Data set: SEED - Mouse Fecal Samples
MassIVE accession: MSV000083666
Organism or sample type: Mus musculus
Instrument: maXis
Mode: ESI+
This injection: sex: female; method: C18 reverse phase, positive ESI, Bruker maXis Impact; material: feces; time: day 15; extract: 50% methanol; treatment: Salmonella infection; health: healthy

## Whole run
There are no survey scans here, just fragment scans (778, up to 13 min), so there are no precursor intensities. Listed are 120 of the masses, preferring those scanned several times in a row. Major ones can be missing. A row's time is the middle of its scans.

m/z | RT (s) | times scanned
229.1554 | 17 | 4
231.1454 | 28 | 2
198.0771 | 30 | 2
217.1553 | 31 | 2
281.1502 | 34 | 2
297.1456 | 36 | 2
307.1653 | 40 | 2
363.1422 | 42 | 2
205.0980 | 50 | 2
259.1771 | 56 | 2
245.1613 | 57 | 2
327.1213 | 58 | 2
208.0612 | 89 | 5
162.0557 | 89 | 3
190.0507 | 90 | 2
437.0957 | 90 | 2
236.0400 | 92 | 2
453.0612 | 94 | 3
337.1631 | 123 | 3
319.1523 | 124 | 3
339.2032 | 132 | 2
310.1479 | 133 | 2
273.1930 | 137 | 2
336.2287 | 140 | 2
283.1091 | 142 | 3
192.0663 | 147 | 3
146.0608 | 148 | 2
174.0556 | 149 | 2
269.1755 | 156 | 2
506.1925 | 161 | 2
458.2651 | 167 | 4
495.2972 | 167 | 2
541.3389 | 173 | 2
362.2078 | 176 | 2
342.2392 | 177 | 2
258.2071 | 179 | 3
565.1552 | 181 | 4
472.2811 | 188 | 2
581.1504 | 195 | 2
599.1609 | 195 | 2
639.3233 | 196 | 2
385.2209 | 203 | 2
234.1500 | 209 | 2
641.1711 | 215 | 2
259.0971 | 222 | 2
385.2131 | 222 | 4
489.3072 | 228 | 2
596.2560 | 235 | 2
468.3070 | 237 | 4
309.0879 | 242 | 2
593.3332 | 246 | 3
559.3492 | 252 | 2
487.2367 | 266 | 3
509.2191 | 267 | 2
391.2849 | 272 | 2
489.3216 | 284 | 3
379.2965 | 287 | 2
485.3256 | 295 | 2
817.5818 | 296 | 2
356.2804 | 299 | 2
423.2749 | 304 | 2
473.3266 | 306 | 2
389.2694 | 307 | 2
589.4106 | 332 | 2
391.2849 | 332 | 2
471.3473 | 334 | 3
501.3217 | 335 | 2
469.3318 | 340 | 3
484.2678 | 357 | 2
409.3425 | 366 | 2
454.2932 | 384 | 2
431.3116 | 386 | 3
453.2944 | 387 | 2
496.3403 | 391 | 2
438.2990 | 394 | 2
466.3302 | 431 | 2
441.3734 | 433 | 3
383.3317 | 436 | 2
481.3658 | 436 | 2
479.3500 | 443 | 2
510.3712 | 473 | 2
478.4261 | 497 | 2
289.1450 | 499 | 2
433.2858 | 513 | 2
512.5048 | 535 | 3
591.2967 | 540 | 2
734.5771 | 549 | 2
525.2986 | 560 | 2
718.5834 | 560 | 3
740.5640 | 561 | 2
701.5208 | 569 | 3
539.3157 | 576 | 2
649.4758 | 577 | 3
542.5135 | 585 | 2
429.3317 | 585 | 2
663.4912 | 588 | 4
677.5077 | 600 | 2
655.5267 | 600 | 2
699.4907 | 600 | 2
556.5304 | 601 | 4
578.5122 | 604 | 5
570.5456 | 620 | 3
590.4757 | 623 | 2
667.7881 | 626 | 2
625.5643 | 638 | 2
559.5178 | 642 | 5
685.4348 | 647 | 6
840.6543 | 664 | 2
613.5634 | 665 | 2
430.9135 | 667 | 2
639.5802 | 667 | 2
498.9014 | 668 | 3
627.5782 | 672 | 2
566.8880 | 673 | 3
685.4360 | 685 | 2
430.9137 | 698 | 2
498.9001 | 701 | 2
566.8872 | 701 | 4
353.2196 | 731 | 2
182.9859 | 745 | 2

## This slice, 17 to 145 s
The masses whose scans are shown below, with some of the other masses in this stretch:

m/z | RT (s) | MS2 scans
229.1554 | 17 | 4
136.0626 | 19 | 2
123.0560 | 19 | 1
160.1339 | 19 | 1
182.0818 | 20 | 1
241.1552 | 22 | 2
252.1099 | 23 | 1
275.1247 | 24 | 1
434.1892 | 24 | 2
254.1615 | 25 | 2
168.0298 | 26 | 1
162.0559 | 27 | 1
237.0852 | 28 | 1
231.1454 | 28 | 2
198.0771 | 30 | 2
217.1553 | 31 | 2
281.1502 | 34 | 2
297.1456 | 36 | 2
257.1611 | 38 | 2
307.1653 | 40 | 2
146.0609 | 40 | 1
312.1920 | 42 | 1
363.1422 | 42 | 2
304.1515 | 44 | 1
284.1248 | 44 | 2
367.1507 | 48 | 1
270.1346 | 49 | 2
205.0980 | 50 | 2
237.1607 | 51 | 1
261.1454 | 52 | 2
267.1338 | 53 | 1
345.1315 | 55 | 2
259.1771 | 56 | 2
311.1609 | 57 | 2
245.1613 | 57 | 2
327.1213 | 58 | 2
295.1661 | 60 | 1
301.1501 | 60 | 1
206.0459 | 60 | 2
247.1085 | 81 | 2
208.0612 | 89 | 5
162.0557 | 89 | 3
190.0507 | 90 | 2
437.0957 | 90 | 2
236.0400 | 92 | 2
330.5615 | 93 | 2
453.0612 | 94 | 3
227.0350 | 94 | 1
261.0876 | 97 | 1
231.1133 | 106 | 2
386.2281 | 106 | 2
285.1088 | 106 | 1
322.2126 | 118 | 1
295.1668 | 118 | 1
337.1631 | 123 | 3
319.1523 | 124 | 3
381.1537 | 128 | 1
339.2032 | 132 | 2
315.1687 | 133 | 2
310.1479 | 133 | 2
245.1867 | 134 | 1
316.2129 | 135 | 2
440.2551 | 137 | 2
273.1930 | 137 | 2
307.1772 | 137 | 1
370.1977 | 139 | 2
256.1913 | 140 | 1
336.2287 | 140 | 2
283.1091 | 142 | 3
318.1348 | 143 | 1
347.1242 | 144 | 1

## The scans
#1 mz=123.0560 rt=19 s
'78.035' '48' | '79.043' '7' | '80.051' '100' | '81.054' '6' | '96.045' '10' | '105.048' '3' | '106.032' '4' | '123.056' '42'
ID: Best structure, with high confidence: Nicotinamide, NC(=O)c1cccnc1 (C6H6N2O, [M+H]+). Estimated probability 0.90. Likely class: Pyridines and derivatives.
Structure candidates for C6H6N2O [M+H]+, most likely first: Nicotinamide, NC(=O)c1cccnc1: 0.90 | not listed: 0.10
Peaks: 123.056 C6H7N2O+ (precursor) | 96.045 C5H6NO+ (loss of HCN) | 80.051 C5H6N+ (loss of HNCO) | 78.035 C5H4N+ (loss of CH3NO)

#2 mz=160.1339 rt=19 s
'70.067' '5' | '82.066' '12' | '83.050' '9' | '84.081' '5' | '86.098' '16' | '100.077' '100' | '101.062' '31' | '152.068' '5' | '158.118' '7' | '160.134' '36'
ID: Composition C8H18NO2+; not identified further. Estimated probability 1.00.
Peaks: 160.134 C8H18NO2+ (precursor) | 101.062 C5H9O2+ (loss of C3H9N) | 100.077 C5H10NO+ (loss of C3H8O) | 86.098 C5H12N+ (loss of C3H6O2) | 84.081 C5H10N+ (loss of C3H8O2) | 83.050 C5H7O+ | 82.066 C5H8N+ | 70.067 C4H8N+ (loss of C4H10O2)

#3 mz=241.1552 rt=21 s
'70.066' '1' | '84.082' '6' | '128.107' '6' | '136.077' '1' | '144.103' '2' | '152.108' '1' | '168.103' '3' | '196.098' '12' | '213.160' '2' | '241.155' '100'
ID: Composition C12H21N2O3+; not identified further. Estimated probability 0.95.
Peaks: 241.155 C12H21N2O3+ (precursor) | 213.160 C11H21N2O2+ (loss of CO) | 196.098 C10H14NO3+ (loss of C2H7N) | 168.103 C9H14NO2+ (loss of C3H7NO) | 152.108 C9H14NO+ (loss of C3H7NO2) | 144.103 C7H14NO2+ (loss of C5H7NO) | 136.077 C8H10NO+ (loss of C4H11NO2) | 128.107 C7H14NO+ (loss of C5H7NO2) | 84.082 C5H10N+ (loss of C7H11NO3) | 70.066 C4H8N+ (loss of C8H13NO3)

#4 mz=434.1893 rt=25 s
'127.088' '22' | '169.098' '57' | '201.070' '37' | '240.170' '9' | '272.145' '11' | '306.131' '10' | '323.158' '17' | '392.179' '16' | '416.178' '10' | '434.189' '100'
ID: C17H32N5O4S2+; most likely C17H31N5O4S2 as [M+H]+. No structure assigned. Estimated probability 0.85. Likely class: Carboxylic acids and derivatives.
Peaks: 434.189 C17H32N5O4S2+ (precursor) | 416.178 C17H30N5O3S2+ (loss of H2O) | 392.179 C15H30N5O3S2+ (loss of C2H2O) | 272.145 C12H22N3O2S+ (loss of C5H10N2O2S) | 240.170 C12H22N3O2+ (loss of C5H10N2O2S2) | 169.098 C8H13N2O2+ | 127.088 C6H11N2O+

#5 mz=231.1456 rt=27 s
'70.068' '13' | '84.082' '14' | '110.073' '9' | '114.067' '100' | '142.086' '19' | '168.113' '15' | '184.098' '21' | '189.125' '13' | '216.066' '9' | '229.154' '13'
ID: C9H19N4O3+; most likely C9H18N4O3 as [M+H]+. No structure assigned. Estimated probability 0.89. Likely class: Carboxylic acids and derivatives.
Structure candidates for C9H18N4O3 [M+H]+, most likely first: CC(C)C(NC(=O)CN(C)C(=N)N)C(=O)O: 0.26 | CC(NC(=N)N)C(=O)NC(C(=O)O)C(C)C (in silico): 0.08 | not listed: 0.66
Peaks: 189.125 C8H17N2O3+ (loss of CH2N2) | 168.113 C8H14N3O+ (loss of CH5NO2) | 114.067 C4H8N3O+ (loss of C5H11NO2) | 110.073 C5H8N3+ (loss of C4H11NO3) | 84.082 C5H10N+ (loss of C4H9N3O3)

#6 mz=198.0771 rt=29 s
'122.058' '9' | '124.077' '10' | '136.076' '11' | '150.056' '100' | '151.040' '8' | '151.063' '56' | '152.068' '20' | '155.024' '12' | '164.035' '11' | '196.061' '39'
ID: Composition C9H12NO4+; not identified further. Estimated probability 1.00.
Peaks: 164.035 C8H6NO3+ | 151.040 C8H7O3+ (loss of CH5NO) | 150.056 C8H8NO2+ (loss of CH4O2) | 136.076 C8H10NO+ (loss of CH2O3) | 124.077 C7H10NO+ (loss of C2H2O3)

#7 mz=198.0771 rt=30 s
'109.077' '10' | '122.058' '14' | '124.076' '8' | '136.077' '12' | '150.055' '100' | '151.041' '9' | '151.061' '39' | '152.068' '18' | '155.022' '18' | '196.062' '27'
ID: C9H12NO4+; most likely C9H11NO4 as [M+H]+. No structure assigned. Estimated probability 0.71.
Peaks: 151.041 C8H7O3+ (loss of CH5NO) | 150.055 C8H8NO2+ (loss of CH4O2) | 136.077 C8H10NO+ (loss of CH2O3) | 124.076 C7H10NO+ (loss of C2H2O3)

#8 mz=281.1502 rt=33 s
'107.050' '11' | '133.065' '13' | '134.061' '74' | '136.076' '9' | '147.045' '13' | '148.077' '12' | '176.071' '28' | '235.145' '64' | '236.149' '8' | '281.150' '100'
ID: Tentative composition C14H21N2O4+. Estimated probability 0.90. Likely class: Carboxylic acids and derivatives.
Structure candidates for C14H20N2O4 [M+H]+, most likely first: CCC(C)C(N=Cc1c(CO)cnc(C)c1O)C(=O)O: 0.16 | Val-Tyr, CC(C)C(N)C(=O)NC(Cc1ccc(O)cc1)C(=O)O: 0.03 | not listed: 0.81
Peaks: 281.150 C14H21N2O4+ (precursor) | 235.145 C13H19N2O2+ (loss of CH2O2) | 176.071 C10H10NO2+ (loss of C4H11NO2) | 148.077 C9H10NO+ (loss of C5H11NO3) | 147.045 C9H7O2+ (loss of C5H14N2O2) | 136.076 C8H10NO+ (loss of C6H11NO3) | 134.061 C8H8NO+ (loss of C6H13NO3) | 133.065 C9H9O+ (loss of C5H12N2O3) | 107.050 C7H7O+ (loss of C7H14N2O3)

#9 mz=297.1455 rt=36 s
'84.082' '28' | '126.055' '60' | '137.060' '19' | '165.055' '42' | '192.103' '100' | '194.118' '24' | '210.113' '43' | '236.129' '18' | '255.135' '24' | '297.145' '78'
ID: C14H21N2O5+; most likely C14H20N2O5 as [M+H]+. No structure assigned. Estimated probability 0.92. Likely class: Carboxylic acids and derivatives.
Structure candidates for C14H20N2O5 [M+H]+, most likely first: CC(=O)NC(CCCCn1cc(O)c(=O)cc1C)C(=O)O (in silico): 0.09 | CC(=O)NC(CCCCn1ccc(=O)c(O)c1C)C(=O)O (in silico): 0.05 | not listed: 0.86
Peaks: 297.145 C14H21N2O5+ (precursor) | 255.135 C12H19N2O4+ (loss of C2H2O) | 236.129 C13H18NO3+ (loss of CH3NO2) | 210.113 C11H16NO3+ (loss of C3H5NO2) | 194.118 C11H16NO2+ (loss of C3H5NO3) | 192.103 C11H14NO2+ (loss of C3H7NO3) | 165.055 C9H9O3+ (loss of C5H12N2O2) | 137.060 C8H9O2+ (loss of C6H12N2O3) | 126.055 C6H8NO2+ (loss of C8H13NO3) | 84.082 C5H10N+

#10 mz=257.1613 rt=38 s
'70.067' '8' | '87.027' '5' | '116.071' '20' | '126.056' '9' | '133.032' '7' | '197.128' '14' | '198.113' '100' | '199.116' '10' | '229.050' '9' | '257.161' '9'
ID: C11H21N4O3+; most likely C11H20N4O3 as [M+H]+. No structure assigned. Estimated probability 0.71.
Structure candidates for C11H20N4O3 [M+H]+, most likely first: NC(N)=NCCCCC(=O)N1CCCC1C(=O)O (in silico): 0.17 | not listed: 0.83
Peaks: 257.161 C11H21N4O3+ (precursor) | 198.113 C10H16NO3+ (loss of CH5N3) | 197.128 C10H17N2O2+ (loss of CH4N2O) | 126.056 C6H8NO2+ (loss of C5H13N3O) | 116.071 C5H10NO2+ (loss of C6H11N3O)

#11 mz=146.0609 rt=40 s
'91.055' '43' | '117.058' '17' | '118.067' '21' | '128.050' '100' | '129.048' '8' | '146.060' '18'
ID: Composition C9H8NO+; not identified further. Estimated probability 1.00. Likely class: Isoquinolines and derivatives.
Peaks: 146.060 C9H8NO+ (precursor) | 128.050 C9H6N+ (loss of H2O) | 118.067 C8H8N+ (loss of CO) | 91.055 C7H7+ (loss of C2HNO)

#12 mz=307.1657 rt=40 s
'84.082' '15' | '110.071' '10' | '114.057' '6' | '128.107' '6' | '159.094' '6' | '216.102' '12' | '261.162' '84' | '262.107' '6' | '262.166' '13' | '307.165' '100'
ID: Losses from the precursor: CH2O2 to 261.162, C3H9NO2 to 216.102. Fragments with one fitting formula: 84.082 C5H10N+. Often a marker: 84.082 (lysine or pipecolate immonium); isomers are possible. No confident formula. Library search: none.

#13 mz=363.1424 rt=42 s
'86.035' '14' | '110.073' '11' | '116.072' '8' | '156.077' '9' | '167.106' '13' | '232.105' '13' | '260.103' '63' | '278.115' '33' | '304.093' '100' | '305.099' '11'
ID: Fragments with one fitting formula: 116.072 C5H10NO2+. No confident formula. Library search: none.

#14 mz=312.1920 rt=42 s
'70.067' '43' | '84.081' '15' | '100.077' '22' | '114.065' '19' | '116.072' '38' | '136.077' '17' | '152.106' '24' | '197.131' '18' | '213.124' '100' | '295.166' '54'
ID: Tentative composition C15H26N3O4+. Estimated probability 0.52.
Structure candidates for C15H25N3O4 [M+H]+, most likely first: Val-pro-pro, CC(C)C(N)C(=O)N1CCCC1C(=O)N1CCCC1C(=O)O: 0.21 | not listed: 0.79
Peaks: 295.166 C15H23N2O4+ (loss of NH3) | 213.124 C10H17N2O3+ (loss of C5H9NO) | 197.131 C10H17N2O2+ (loss of C5H9NO2) | 136.077 C8H10NO+ (loss of C7H16N2O3) | 116.072 C5H10NO2+ (loss of C10H16N2O2) | 100.077 C5H10NO+ | 84.081 C5H10N+ | 70.067 C4H8N+

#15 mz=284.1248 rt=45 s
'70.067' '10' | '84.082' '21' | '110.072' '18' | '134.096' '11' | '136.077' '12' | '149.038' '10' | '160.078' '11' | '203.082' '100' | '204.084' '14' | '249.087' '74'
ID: Tentative composition C12H18N3O5+. Estimated probability 0.55.
Peaks: 249.087 C12H13N2O4+ (loss of H2O + NH3) | 203.082 C11H11N2O2+ | 136.077 C8H10NO+ (loss of C4H8N2O4) | 134.096 C9H12N+ (loss of C3H6N2O5) | 110.072 C5H8N3+ (loss of C7H10O5) | 84.082 C5H10N+ | 70.067 C4H8N+

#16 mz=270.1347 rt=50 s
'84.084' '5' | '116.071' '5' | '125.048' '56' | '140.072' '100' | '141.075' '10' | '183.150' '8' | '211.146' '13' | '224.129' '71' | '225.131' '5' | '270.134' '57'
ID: Tentative composition C13H20NO5+. Estimated probability 0.53.
Peaks: 270.134 C13H20NO5+ (precursor) | 224.129 C12H18NO3+ (loss of CH2O2) | 140.072 C7H10NO2+ (loss of C6H10O3) | 116.071 C5H10NO2+ (loss of C8H10O3)

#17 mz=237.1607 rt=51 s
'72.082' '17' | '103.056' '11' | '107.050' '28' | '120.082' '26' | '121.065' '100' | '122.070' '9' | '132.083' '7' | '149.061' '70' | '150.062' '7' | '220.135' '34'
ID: C13H21N2O2+; most likely C13H20N2O2 as [M+H]+. No structure assigned. Estimated probability 0.97. Likely class: Benzene and substituted derivatives.
Structure candidates for C13H20N2O2 [M+H]+, most likely first: NCCCCNC(=O)CCc1cccc(O)c1 (in silico): 0.17 | N-(4-aminobutyl)-3-(2-hydroxyphenyl)propanamide, NCCCCNC(=O)CCc1ccccc1O: 0.05 | not listed: 0.78
Peaks: 220.135 C13H18NO2+ (loss of NH3) | 149.061 C9H9O2+ (loss of C4H12N2) | 132.083 C9H10N+ (loss of C4H11NO2) | 121.065 C8H9O+ (loss of C5H12N2O) | 120.082 C8H10N+ (loss of C5H11NO2) | 107.050 C7H7O+ (loss of C6H14N2O) | 103.056 C8H7+ (loss of C5H14N2O2) | 72.082 C4H10N+ (loss of C9H11NO2)

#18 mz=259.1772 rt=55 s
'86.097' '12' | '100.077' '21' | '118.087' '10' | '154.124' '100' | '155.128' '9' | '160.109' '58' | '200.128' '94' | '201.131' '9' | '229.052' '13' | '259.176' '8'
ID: C11H23N4O3+; most likely C11H22N4O3 as [M+H]+. No structure assigned. Estimated probability 0.93. Likely class: Carboxylic acids and derivatives.
Structure candidates for C11H22N4O3 [M+H]+, most likely first: CC(C)C(NC(=O)CCCCN=C(N)N)C(=O)O (in silico): 0.15 | not listed: 0.85
Peaks: 259.176 C11H23N4O3+ (precursor) | 200.128 C10H18NO3+ (loss of CH5N3) | 160.109 C6H14N3O2+ (loss of C5H9NO) | 154.124 C9H16NO+ (loss of C2H7N3O2) | 118.087 C5H12NO2+ (loss of C6H11N3O) | 100.077 C5H10NO+ (loss of C6H13N3O2) | 86.097 C5H12N+ (loss of C6H11N3O3)

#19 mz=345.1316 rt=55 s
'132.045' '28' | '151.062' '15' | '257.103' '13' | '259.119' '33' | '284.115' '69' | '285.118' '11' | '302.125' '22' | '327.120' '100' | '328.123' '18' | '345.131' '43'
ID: Losses from the precursor: H2O to 327.120, HNCO to 302.125. Ranked ion formulas (unconfirmed): C14H21N2O8+, score 0.38. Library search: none.

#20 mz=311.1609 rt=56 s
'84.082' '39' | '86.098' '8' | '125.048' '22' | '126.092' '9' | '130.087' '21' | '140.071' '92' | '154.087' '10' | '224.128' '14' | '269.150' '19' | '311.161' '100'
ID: C15H23N2O5+; most likely C15H22N2O5 as [M+H]+. No structure assigned. Estimated probability 0.93. Likely class: Carboxylic acids and derivatives.
Structure candidates for C15H22N2O5 [M+H]+, most likely first: COc1cn(CCCCC(NC(C)=O)C(=O)O)c(C)cc1=O (in silico): 0.07 | CCc1c(O)c(=O)ccn1CCCCC(NC(C)=O)C(=O)O (in silico): 0.03 | not listed: 0.90
Peaks: 311.161 C15H23N2O5+ (precursor) | 269.150 C13H21N2O4+ (loss of C2H2O) | 224.128 C12H18NO3+ (loss of C3H5NO2) | 154.087 C8H12NO2+ (loss of C7H11NO3) | 140.071 C7H10NO2+ (loss of C8H13NO3) | 130.087 C6H12NO2+ (loss of C9H11NO3) | 126.092 C7H12NO+ (loss of C8H11NO4) | 86.098 C5H12N+ | 84.082 C5H10N+

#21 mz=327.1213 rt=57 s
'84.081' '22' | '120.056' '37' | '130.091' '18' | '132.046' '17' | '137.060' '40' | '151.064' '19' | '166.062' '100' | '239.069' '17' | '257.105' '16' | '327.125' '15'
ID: Fragments with one fitting formula: 84.081 C5H10N+. Often a marker: 84.081 (lysine or pipecolate immonium); isomers are possible. No confident formula. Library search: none.

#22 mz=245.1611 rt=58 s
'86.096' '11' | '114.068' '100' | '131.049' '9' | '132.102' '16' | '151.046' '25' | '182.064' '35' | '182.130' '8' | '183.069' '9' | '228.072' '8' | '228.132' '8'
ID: C10H21N4O3+; most likely C10H20N4O3 as [M+H]+. No structure assigned. Estimated probability 0.88. Likely class: Carboxylic acids and derivatives.
Structure candidates for C10H20N4O3 [M+H]+, most likely first: CC(C)CC(NC(=O)CN(C)C(=N)N)C(=O)O: 0.07 | CCC(C)C(NC(=O)CN(C)C(=N)N)C(=O)O: 0.04 | not listed: 0.89
Peaks: 182.130 C9H16N3O+ (loss of CH5NO2) | 132.102 C6H14NO2+ (loss of C4H7N3O) | 114.068 C4H8N3O+ (loss of C6H13NO2) | 86.096 C5H12N+ (loss of C5H9N3O3)

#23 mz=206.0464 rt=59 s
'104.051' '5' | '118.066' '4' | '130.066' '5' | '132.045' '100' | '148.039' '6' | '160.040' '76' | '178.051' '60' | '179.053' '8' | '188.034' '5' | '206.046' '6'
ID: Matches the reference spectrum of xanthurenic acid. Formula C10H7NO4, ion [M+H]+, structure c12cccc(O)c1nc(C(=O)O)cc2O. Compound class: Organoheterocyclic compounds > Quinolines and derivatives.
Peaks: 206.046 C10H8NO4+ (precursor) | 178.051 C9H8NO3+ (loss of CO) | 160.040 C9H6NO2+ (loss of CH2O2) | 132.045 C8H6NO+ (loss of C2H2O3) | 104.051 C7H6N+ (loss of C3H2O4)

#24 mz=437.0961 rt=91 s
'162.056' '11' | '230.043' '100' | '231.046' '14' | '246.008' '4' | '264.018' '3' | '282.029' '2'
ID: Tentative composition C20H18N2NaO8+. Estimated probability 0.87.
Peaks: 230.043 C10H9NNaO4+ | 162.056 C9H8NO2+

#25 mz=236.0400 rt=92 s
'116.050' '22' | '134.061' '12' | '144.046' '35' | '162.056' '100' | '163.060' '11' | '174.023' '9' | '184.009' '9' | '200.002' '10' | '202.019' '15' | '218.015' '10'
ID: Ranked ion formulas (unconfirmed): C11H10NO3S+, score 0.25. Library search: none.

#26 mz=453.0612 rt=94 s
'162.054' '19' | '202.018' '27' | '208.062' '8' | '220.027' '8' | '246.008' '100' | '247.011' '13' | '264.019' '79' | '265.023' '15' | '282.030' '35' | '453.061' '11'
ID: Ranked ion formulas (unconfirmed): C18H17N2O10S+, score 0.25. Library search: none.

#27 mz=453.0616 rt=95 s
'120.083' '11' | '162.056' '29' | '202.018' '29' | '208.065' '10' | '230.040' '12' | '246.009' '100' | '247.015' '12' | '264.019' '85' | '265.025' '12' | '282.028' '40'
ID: Ranked ion formulas (unconfirmed): C18H17N2O10S+, score 0.17. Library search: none.

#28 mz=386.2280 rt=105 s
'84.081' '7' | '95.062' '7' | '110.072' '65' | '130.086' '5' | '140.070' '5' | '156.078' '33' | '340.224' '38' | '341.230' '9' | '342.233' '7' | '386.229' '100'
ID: Tentative composition C18H32N3O6+. Estimated probability 0.62. Likely class: Carboxylic acids and derivatives.
Peaks: 386.229 C18H32N3O6+ (precursor) | 340.224 C17H30N3O4+ (loss of CH2O2) | 156.078 C6H10N3O2+ | 130.086 C6H12NO2+ | 110.072 C5H8N3+ | 95.062 C5H7N2+ | 84.081 C5H10N+

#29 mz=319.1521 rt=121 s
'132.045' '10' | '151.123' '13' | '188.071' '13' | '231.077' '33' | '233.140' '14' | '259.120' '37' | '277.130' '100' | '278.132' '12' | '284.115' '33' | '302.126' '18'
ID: Tentative composition C14H19N6O3+. A better scan would help confirm this. Estimated probability 0.70.
Peaks: 302.126 C14H16N5O3+ (loss of NH3) | 284.115 C14H14N5O2+ (loss of H2O + NH3) | 277.130 C13H17N4O3+ (loss of CH2N2) | 259.120 C13H15N4O2+ (loss of CH4N2O) | 233.140 C12H17N4O+ (loss of C2H2N2O2) | 231.077 C12H11N2O3+ (loss of C2H8N4) | 188.071 C11H10NO2+ (loss of C3H9N5O) | 151.123 C9H15N2+ (loss of C5H4N4O3) | 132.045 C8H6NO+ (loss of C6H13N5O2)

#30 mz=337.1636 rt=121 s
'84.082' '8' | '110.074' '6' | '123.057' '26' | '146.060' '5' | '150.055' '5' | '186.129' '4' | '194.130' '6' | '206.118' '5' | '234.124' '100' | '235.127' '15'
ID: Tentative composition C14H21N6O4+. This ion alone may not settle the call. Estimated probability 0.57.
Peaks: 194.130 C10H16N3O+ (loss of C4H5N3O3) | 123.057 C6H7N2O+ | 84.082 C5H10N+

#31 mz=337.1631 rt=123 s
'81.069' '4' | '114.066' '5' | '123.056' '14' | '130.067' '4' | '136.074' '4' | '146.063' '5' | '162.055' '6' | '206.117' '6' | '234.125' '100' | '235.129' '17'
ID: Tentative composition C14H21N6O4+. This ion alone may not settle the call. Estimated probability 0.53.
Peaks: 234.125 C12H16N3O2+ (loss of C2H5N3O2) | 130.067 C9H8N+ | 123.056 C6H7N2O+ | 114.066 C4H8N3O+ | 81.069 C6H9+

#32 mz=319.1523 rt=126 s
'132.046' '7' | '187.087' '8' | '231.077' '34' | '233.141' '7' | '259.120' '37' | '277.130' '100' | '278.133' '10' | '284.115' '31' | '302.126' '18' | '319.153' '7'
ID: Tentative composition C14H19N6O3+. A better scan would help confirm this. Estimated probability 0.75.
Peaks: 319.153 C14H19N6O3+ (precursor) | 302.126 C14H16N5O3+ (loss of NH3) | 284.115 C14H14N5O2+ (loss of H2O + NH3) | 277.130 C13H17N4O3+ (loss of CH2N2) | 259.120 C13H15N4O2+ (loss of CH4N2O) | 233.141 C12H17N4O+ (loss of C2H2N2O2) | 231.077 C12H11N2O3+ (loss of C2H8N4) | 187.087 C11H11N2O+ (loss of C3H8N4O2) | 132.046 C8H6NO+ (loss of C6H13N5O2)

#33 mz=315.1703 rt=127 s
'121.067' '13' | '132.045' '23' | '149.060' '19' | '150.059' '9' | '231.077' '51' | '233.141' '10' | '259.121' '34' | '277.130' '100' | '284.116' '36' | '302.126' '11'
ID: No confident formula. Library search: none.

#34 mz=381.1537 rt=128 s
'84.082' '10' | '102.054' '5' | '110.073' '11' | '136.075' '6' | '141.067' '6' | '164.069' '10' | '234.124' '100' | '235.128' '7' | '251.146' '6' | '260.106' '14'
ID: Fragments with one fitting formula: 102.054 C4H8NO2+, 84.082 C5H10N+. No confident formula. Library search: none.

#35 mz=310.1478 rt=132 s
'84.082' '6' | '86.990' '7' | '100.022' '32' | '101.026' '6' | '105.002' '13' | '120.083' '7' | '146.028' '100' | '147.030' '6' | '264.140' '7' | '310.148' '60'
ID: Tentative composition C16H24NO3S+. Estimated probability 0.54.
Structure candidates for C16H23NO3S [M+H]+, most likely first: CCC(C)(C)c1ccc(OCC2NC(C(=O)O)CS2)cc1: 0.23 | Cc1ccc(C(C)(C)C)c(OCC2NC(C(=O)O)CS2)c1: 0.13 | not listed: 0.64
Peaks: 310.148 C16H24NO3S+ (precursor) | 146.028 C5H8NO2S+ (loss of C11H16O) | 120.083 C8H10N+ (loss of C8H14O3S) | 105.002 C3H5O2S+ | 100.022 C4H6NS+ | 86.990 C3H3OS+ | 84.082 C5H10N+

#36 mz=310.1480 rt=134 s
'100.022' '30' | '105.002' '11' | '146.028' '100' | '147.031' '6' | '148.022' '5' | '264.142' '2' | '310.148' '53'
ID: Tentative composition C16H24NO3S+. Estimated probability 0.56.
Structure candidates for C16H23NO3S [M+H]+, most likely first: CCC(C)(C)c1ccc(OCC2NC(C(=O)O)CS2)cc1: 0.09 | Cc1ccc(C(C)(C)C)c(OCC2NC(C(=O)O)CS2)c1: 0.08 | not listed: 0.83
Peaks: 310.148 C16H24NO3S+ (precursor) | 148.022 C8H6NS+ (loss of C8H18O3) | 146.028 C5H8NO2S+ (loss of C11H16O) | 105.002 C3H5O2S+ | 100.022 C4H6NS+

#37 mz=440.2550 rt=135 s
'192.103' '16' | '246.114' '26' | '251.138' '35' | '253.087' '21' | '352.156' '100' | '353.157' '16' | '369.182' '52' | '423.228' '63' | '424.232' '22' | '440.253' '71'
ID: Losses from the precursor: NH3 to 423.228. No confident formula. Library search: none.

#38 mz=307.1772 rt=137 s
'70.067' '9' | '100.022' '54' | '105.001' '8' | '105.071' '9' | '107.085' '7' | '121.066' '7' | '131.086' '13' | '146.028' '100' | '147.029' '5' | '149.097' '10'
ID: Fragments with one fitting formula: 131.086 C10H11+, 105.071 C8H9+. No confident formula. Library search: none.

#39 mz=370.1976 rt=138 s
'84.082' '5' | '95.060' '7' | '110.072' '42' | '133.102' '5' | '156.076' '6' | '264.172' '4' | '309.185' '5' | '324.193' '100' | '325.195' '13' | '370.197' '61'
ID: C17H28N3O6+; most likely C17H27N3O6 as [M+H]+. No structure assigned. Estimated probability 0.84. Likely class: Carboxylic acids and derivatives.
Structure candidates for C17H27N3O6 [M+H]+, most likely first: O=C(O)CCCCCCCCC(O)C(=O)NC(Cc1cnc[nH]1)C(=O)O (in silico): 0.09 | O=C(O)CCCCCCCC(O)CC(=O)NC(Cc1cnc[nH]1)C(=O)O (in silico): 0.05 | not listed: 0.86
Peaks: 370.197 C17H28N3O6+ (precursor) | 324.193 C16H26N3O4+ (loss of CH2O2) | 309.185 C16H25N2O4+ (loss of CH3NO2) | 264.172 C14H22N3O2+ (loss of C3H6O4) | 133.102 C10H13+ | 110.072 C5H8N3+ | 95.060 C5H7N2+ | 84.082 C5H10N+

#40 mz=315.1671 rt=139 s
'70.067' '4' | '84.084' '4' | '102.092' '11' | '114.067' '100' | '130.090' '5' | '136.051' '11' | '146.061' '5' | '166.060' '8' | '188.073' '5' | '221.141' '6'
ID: C13H23N4O5+; most likely C13H22N4O5 as [M+H]+. No structure assigned. A better scan would help confirm this. Estimated probability 0.79.
Peaks: 188.073 C11H10NO2+ | 146.061 C9H8NO+ | 136.051 C6H6N3O+ (loss of C7H17NO4) | 114.067 C4H8N3O+ | 102.092 C5H12NO+ | 70.067 C4H8N+

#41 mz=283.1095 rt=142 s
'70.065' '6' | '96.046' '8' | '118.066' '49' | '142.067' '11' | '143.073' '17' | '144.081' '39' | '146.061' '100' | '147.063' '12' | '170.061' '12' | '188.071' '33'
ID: Composition C16H15N2O3+; not identified further. A better scan would help confirm this. Estimated probability 0.92.
Structure candidates for C16H15N2O3 [M]+, most likely first: O=C(O)C(Cc1c[nH]c2ccccc12)[n+]1cccc(O)c1 (in silico): 0.18 | not listed: 0.82
Peaks: 188.071 C11H10NO2+ (loss of C5H5NO) | 170.061 C11H8NO+ (loss of C5H7NO2) | 146.061 C9H8NO+ (loss of C7H7NO2) | 144.081 C10H10N+ (loss of C6H5NO3) | 142.067 C10H8N+ (loss of C6H7NO3) | 118.066 C8H8N+ (loss of C8H7NO3) | 96.046 C5H6NO+ (loss of C11H9NO2) | 70.065 C4H8N+

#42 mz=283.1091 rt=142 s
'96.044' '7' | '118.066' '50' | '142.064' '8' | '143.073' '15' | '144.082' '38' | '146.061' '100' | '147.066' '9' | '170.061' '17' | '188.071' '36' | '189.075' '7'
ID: Composition C16H15N2O3+; not identified further. A better scan would help confirm this. Estimated probability 0.92.
Structure candidates for C16H15N2O3 [M]+, most likely first: O=C(O)C(Cc1c[nH]c2ccccc12)[n+]1cccc(O)c1 (in silico): 0.18 | not listed: 0.82
Peaks: 188.071 C11H10NO2+ (loss of C5H5NO) | 170.061 C11H8NO+ (loss of C5H7NO2) | 146.061 C9H8NO+ (loss of C7H7NO2) | 144.082 C10H10N+ (loss of C6H5NO3) | 118.066 C8H8N+ (loss of C8H7NO3) | 96.044 C5H6NO+ (loss of C11H9NO2)

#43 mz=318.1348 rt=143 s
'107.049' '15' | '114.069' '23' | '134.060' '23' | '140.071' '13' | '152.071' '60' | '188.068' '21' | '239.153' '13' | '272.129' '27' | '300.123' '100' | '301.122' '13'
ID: Tentative composition C17H20NO5+. Estimated probability 0.76.
Structure candidates for C17H19NO5 [M+H]+, most likely first: Haemanthidine, COC1C=CC23c4cc5c(cc4C(O)N(CC2O)C3C1)OCO5: 0.20 | not listed: 0.80
Peaks: 300.123 C17H18NO4+ (loss of H2O) | 272.129 C16H18NO3+ (loss of CH2O2) | 152.071 C8H10NO2+ (loss of C9H10O3) | 140.071 C7H10NO2+ (loss of C10H10O3) | 134.060 C8H8NO+ (loss of C9H12O4) | 107.049 C7H7O+

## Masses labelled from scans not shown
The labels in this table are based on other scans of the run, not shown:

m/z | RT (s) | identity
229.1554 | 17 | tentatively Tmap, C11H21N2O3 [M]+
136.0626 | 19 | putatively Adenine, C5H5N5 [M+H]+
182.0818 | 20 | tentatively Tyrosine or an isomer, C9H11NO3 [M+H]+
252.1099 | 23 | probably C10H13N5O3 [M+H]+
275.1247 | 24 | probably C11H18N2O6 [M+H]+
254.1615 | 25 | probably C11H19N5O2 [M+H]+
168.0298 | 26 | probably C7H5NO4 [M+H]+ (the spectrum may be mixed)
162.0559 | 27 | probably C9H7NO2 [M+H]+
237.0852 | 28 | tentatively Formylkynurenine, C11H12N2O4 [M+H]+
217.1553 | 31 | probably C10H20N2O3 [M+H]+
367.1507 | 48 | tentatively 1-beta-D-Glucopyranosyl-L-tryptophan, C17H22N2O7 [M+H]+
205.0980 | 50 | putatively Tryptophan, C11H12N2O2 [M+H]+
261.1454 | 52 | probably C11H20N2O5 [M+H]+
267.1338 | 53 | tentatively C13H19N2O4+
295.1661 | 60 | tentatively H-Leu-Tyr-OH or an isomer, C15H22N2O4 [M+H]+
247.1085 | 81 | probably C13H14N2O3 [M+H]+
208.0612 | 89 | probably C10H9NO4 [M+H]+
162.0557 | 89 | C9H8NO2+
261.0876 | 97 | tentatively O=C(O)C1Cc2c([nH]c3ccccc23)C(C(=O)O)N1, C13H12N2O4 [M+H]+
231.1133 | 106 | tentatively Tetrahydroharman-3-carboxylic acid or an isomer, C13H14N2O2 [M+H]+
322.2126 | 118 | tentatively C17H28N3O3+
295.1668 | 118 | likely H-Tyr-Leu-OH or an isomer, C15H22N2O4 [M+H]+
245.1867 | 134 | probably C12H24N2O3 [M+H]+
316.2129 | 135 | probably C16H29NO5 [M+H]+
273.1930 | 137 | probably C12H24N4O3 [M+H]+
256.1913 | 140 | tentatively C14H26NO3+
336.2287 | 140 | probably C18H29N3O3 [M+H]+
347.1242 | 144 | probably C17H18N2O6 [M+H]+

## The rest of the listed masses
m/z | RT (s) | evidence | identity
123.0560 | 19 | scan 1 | Nicotinamide, C6H6N2O [M+H]+
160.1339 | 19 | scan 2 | C8H18NO2+
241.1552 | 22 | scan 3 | C12H21N2O3+
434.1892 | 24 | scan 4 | probably C17H31N5O4S2 [M+H]+
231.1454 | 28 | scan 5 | probably C9H18N4O3 [M+H]+
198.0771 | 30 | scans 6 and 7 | probably C9H11NO4 [M+H]+
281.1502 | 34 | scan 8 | tentatively C14H21N2O4+
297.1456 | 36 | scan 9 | probably C14H20N2O5 [M+H]+
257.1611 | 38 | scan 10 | probably C11H20N4O3 [M+H]+
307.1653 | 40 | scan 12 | unknown
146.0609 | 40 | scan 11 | C9H8NO+
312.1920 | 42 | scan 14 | tentatively C15H26N3O4+
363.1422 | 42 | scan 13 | unknown
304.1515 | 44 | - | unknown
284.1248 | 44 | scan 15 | tentatively C12H18N3O5+
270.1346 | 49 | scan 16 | tentatively C13H20NO5+
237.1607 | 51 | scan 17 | probably C13H20N2O2 [M+H]+
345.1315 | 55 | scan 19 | unknown
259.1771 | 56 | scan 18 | probably C11H22N4O3 [M+H]+
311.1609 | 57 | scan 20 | probably C15H22N2O5 [M+H]+
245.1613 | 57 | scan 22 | probably C10H20N4O3 [M+H]+
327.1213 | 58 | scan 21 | unknown
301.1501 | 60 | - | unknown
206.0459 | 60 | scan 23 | putatively xanthurenic acid, C10H7NO4 [M+H]+
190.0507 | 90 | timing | probably [M+H-H2O]+ of the molecule that gives 208.0612 (C10H9NO4)
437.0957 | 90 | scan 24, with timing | probably [2M+Na]+ of the molecule that gives 208.0612 (C10H9NO4)
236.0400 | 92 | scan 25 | unknown
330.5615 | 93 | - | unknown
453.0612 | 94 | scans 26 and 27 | unknown
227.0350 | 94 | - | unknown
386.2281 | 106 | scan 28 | tentatively C18H32N3O6+
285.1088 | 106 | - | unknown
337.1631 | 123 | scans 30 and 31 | tentatively C14H21N6O4+
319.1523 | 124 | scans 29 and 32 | tentatively C14H19N6O3+
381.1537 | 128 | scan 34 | unknown
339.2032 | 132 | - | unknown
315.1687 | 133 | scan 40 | probably C13H22N4O5 [M+H]+
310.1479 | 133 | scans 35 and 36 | tentatively C16H24NO3S+
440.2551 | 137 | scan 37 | unknown
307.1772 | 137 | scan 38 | unknown
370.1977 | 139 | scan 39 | probably C17H27N3O6 [M+H]+
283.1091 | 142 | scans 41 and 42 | probably C16H15N2O3+
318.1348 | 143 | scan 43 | tentatively C17H20NO5+

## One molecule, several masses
- At 89 s, 3 masses probably come from one molecule, C10H9NO4: 208.0612 [M+H]+, 190.0507 [M+H-H2O]+ and 437.0957 [2M+Na]+.